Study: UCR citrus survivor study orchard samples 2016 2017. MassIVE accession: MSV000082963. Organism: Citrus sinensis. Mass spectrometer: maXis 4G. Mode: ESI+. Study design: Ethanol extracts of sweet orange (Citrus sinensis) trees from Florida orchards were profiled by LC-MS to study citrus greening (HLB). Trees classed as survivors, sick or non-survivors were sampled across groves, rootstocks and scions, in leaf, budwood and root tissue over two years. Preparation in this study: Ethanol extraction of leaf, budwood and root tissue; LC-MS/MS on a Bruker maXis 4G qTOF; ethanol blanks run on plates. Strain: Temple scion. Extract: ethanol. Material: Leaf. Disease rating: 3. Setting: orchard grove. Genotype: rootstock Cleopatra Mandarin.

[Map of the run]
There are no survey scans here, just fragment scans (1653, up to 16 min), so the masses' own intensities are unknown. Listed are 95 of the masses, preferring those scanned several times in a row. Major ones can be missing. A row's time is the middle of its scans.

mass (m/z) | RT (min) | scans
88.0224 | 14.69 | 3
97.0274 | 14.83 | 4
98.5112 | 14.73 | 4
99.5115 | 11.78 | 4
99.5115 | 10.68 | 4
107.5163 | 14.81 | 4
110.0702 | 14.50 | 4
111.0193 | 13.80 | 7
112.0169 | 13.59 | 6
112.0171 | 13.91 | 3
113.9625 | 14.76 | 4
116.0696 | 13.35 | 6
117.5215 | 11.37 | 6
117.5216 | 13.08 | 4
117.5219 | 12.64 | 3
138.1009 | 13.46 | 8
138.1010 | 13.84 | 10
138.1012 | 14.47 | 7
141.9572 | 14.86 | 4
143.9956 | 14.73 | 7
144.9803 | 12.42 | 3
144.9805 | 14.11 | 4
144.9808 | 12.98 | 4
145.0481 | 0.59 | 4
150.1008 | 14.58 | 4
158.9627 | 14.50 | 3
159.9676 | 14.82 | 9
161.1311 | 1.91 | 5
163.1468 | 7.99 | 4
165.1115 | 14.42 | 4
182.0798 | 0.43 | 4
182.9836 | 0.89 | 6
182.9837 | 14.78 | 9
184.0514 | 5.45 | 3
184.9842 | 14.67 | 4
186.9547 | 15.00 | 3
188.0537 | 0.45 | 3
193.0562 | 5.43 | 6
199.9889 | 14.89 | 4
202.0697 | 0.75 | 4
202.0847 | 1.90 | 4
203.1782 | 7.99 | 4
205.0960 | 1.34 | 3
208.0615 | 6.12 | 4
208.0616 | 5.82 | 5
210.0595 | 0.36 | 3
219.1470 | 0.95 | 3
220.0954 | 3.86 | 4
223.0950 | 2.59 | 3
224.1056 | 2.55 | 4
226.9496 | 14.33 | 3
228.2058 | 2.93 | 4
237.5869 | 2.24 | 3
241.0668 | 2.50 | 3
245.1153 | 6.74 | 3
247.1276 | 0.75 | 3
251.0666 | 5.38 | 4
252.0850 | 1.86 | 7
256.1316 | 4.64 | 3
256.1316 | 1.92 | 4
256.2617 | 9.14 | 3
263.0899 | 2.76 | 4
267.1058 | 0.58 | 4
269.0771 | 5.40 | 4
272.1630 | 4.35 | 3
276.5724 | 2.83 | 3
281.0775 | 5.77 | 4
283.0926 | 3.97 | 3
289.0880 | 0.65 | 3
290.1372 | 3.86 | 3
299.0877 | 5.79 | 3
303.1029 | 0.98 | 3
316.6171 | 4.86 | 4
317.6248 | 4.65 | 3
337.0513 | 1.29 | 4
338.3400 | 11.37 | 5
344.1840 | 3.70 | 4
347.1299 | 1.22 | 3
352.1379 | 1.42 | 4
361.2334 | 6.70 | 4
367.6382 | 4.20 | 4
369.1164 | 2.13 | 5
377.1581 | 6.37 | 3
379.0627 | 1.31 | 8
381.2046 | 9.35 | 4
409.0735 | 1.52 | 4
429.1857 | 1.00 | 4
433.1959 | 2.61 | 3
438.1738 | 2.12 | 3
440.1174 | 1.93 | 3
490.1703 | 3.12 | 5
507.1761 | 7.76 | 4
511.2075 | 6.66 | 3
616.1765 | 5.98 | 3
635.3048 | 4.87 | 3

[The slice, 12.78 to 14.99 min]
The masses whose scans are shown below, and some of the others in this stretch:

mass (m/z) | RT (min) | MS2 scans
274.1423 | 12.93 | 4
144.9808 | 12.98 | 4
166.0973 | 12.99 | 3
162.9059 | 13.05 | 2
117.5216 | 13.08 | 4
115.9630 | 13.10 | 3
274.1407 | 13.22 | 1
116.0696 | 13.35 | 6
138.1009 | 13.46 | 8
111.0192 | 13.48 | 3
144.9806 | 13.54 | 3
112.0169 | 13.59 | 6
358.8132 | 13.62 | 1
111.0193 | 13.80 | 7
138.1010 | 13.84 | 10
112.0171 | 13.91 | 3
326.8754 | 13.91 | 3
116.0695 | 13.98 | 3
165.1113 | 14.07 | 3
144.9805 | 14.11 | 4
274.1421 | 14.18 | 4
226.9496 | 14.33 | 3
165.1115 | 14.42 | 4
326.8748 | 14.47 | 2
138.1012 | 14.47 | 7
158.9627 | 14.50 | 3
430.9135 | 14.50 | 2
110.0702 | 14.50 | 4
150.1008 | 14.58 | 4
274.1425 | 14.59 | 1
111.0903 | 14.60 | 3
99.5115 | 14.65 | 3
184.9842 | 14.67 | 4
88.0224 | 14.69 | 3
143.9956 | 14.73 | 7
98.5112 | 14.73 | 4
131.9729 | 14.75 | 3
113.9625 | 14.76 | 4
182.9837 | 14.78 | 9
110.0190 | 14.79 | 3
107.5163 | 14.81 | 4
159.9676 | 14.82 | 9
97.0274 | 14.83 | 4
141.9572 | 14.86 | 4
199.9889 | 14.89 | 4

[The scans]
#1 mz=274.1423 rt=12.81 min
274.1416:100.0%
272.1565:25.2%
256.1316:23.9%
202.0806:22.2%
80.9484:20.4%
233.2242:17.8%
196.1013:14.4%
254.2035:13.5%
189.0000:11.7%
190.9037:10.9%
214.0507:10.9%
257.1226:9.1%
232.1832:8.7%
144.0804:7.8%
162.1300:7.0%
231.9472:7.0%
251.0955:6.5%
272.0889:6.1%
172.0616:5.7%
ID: Tentative composition C16H20NO3+.

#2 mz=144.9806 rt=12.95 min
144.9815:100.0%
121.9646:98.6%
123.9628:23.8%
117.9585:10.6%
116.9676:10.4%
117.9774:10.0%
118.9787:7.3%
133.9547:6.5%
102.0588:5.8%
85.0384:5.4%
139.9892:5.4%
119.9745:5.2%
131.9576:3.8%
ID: Likely inorganic or metal-containing ion. Estimated probability 0.80.

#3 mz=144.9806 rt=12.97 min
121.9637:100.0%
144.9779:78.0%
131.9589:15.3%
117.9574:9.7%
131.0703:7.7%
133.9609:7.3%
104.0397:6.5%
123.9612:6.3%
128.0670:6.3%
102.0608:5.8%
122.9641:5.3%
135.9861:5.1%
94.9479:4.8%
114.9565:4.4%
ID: Likely inorganic or metal-containing ion. Estimated probability 0.80.

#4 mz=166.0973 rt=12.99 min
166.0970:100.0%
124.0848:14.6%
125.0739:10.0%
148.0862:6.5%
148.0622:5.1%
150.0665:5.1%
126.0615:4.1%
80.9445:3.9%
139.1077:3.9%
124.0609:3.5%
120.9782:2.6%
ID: Neutral losses: H2O to 148.0862. Low-mass fragments fit 148.0862 C8H10N3+. No formula scored well. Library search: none.

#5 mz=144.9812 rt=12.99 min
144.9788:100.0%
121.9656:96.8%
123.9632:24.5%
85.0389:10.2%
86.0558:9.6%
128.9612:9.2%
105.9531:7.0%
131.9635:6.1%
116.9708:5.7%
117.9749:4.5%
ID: Likely inorganic or metal-containing ion. Estimated probability 0.80.

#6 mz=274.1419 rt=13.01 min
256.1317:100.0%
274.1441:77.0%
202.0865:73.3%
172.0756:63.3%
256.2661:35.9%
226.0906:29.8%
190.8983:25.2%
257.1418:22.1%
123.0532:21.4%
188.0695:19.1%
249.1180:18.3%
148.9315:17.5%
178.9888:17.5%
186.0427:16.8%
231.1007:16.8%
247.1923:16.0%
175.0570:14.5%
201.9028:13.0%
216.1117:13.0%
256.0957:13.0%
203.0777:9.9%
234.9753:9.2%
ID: Tentative composition C16H20NO3+.

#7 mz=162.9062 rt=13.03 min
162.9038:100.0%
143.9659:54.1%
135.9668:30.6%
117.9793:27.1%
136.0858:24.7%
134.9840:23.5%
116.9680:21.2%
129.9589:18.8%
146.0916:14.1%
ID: Likely inorganic or metal-containing ion. Estimated probability 0.65.

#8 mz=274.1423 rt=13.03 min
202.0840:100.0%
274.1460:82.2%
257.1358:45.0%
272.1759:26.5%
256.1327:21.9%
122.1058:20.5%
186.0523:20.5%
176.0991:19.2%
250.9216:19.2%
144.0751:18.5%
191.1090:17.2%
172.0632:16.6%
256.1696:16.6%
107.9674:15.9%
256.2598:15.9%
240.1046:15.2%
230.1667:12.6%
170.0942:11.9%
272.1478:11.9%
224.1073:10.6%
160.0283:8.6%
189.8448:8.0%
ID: Tentative composition C16H20NO3+.

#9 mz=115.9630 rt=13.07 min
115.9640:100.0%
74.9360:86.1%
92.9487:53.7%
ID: Likely inorganic or metal-containing ion. This scan alone may not settle the call. Estimated probability 0.77.

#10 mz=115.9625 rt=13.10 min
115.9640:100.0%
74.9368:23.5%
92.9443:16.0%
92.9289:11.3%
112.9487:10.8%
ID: Likely inorganic or metal-containing ion. Estimated probability 0.65.

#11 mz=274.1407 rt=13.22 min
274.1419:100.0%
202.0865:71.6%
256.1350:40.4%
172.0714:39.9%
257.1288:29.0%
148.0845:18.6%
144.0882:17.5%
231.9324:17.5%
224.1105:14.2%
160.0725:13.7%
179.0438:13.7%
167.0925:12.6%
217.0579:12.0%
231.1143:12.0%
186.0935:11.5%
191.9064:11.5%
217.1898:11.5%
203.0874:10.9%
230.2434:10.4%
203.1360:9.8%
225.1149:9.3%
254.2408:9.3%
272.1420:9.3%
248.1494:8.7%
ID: Tentative composition C16H20NO3+. This scan alone may not settle the call.

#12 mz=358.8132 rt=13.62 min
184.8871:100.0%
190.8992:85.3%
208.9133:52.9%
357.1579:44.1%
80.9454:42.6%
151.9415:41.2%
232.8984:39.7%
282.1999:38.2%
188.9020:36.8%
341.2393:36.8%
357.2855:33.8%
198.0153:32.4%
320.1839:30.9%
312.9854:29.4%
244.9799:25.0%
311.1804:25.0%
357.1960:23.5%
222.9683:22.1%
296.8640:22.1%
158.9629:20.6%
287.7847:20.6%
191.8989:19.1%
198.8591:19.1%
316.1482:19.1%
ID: Likely inorganic or metal-containing ion. Estimated probability 0.65.

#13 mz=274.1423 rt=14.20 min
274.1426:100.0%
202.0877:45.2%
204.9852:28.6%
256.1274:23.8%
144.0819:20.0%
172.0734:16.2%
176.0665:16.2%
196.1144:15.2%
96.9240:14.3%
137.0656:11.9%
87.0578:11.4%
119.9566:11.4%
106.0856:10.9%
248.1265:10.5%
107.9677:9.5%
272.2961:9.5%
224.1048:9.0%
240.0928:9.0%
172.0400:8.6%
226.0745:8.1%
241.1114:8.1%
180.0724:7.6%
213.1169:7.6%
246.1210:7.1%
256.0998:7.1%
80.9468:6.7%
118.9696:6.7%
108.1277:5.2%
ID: Tentative composition C16H20NO3+.

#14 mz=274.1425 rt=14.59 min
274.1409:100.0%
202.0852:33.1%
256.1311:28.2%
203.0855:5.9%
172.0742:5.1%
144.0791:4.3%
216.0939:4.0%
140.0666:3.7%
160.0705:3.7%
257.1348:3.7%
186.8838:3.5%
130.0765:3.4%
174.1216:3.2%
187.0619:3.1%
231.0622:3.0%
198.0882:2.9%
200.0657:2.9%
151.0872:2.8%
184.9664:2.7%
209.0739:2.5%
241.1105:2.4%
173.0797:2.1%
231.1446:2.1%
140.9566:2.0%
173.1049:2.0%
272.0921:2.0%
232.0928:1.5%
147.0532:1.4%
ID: Tentative composition C16H20NO3+. Estimated probability 0.83.
Peaks:
  130.0765 = C10H10+•
  144.0791 = C10H10N+
  172.0742 = C11H10NO+
  202.0852 = C12H12NO2+ (loss of C4H8O)
  256.1311 = C16H18NO2+ (loss of H2O)
  274.1409 = precursor
Possible structures (probability):
  Edulinine, COc1c(CC(O)C(C)(C)O)c(=O)n(C)c2ccccc12 as [M+H-H2O]+ (0.20)
  Orijanone, COc1c(CC(=O)C(C)C)c(=O)n(C)c2ccccc12 as [M+H]+ (0.04)
  C=C(C)C(O)Cc1c(OC)c2ccccc2n(C)c1=O as [M+H]+ (0.03)
  not listed (0.73)

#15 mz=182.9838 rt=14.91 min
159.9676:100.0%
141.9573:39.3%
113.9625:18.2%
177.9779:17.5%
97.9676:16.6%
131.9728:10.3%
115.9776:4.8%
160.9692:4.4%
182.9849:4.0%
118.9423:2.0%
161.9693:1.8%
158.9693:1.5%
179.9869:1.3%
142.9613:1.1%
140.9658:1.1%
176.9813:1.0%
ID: Likely inorganic or metal-containing ion. Estimated probability 0.80.

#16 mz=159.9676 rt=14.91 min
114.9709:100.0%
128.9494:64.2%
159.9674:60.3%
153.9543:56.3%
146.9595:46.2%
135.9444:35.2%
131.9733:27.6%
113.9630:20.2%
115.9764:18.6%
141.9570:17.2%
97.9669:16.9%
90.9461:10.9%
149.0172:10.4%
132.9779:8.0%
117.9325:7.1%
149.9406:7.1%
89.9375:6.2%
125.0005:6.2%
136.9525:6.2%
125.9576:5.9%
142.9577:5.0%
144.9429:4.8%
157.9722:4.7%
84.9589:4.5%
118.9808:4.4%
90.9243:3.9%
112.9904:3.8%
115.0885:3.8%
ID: Likely inorganic or metal-containing ion. Estimated probability 0.80.

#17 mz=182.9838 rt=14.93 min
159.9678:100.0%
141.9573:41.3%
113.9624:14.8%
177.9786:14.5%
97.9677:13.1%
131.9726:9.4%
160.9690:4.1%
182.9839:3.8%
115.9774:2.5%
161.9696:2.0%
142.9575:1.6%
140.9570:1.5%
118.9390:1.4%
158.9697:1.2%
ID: Likely inorganic or metal-containing ion. Estimated probability 0.80.

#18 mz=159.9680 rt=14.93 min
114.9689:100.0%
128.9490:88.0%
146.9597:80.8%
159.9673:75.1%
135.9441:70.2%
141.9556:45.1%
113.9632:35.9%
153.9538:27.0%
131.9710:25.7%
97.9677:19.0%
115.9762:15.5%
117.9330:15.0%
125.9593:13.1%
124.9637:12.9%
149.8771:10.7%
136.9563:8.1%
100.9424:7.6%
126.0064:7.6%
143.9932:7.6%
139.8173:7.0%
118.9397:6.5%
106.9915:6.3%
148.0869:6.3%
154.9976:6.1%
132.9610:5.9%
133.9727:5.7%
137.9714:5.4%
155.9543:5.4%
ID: Likely inorganic or metal-containing ion. Estimated probability 0.80.

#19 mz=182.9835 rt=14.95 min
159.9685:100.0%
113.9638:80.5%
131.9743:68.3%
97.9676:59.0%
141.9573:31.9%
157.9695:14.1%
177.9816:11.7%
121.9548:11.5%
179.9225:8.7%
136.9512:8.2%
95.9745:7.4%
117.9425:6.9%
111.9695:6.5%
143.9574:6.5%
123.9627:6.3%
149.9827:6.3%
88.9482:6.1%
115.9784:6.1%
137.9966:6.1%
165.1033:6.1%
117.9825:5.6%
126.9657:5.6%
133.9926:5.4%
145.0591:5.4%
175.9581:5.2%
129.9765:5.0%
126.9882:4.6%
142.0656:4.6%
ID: Likely inorganic or metal-containing ion. Estimated probability 0.80.

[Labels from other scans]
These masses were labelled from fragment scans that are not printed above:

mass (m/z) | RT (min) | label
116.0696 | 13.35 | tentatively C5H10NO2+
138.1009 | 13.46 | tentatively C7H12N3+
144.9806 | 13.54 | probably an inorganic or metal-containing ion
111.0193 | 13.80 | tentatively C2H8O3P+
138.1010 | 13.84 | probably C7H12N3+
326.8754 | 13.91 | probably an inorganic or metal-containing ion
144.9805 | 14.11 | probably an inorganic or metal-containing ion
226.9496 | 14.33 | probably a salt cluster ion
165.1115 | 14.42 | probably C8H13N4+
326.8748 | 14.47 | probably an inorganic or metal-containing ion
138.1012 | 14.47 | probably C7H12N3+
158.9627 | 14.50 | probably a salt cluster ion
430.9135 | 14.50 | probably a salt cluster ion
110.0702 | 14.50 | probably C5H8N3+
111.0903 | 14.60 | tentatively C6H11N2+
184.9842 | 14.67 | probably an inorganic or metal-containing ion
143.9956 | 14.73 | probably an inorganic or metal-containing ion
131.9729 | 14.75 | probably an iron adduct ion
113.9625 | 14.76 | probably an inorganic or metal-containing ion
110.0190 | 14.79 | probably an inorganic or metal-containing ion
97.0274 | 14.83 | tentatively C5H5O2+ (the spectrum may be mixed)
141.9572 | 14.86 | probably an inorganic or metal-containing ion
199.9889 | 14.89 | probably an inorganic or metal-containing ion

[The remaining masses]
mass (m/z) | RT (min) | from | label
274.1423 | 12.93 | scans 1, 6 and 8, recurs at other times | tentatively C16H20NO3+ (perhaps background, or a peak's tail)
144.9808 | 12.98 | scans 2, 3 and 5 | probably an inorganic or metal-containing ion
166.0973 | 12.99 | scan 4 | not assigned
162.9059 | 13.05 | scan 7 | probably an inorganic or metal-containing ion
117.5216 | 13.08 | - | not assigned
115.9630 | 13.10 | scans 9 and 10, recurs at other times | probably an inorganic or metal-containing ion (perhaps background, or a peak's tail)
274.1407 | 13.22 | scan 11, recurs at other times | tentatively C16H20NO3+ (perhaps background, or a peak's tail)
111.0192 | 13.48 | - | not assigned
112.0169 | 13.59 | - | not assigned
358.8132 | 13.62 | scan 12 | probably an inorganic or metal-containing ion
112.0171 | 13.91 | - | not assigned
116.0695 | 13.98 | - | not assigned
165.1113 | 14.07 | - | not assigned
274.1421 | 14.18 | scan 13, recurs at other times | tentatively C16H20NO3+ (perhaps background, or a peak's tail)
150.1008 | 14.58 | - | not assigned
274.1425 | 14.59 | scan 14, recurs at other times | tentatively C16H20NO3+ (perhaps background, or a peak's tail)
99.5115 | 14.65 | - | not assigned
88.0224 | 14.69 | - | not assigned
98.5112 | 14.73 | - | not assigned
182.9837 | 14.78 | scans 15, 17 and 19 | probably an inorganic or metal-containing ion
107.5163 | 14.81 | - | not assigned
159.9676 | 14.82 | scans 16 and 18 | probably an inorganic or metal-containing ion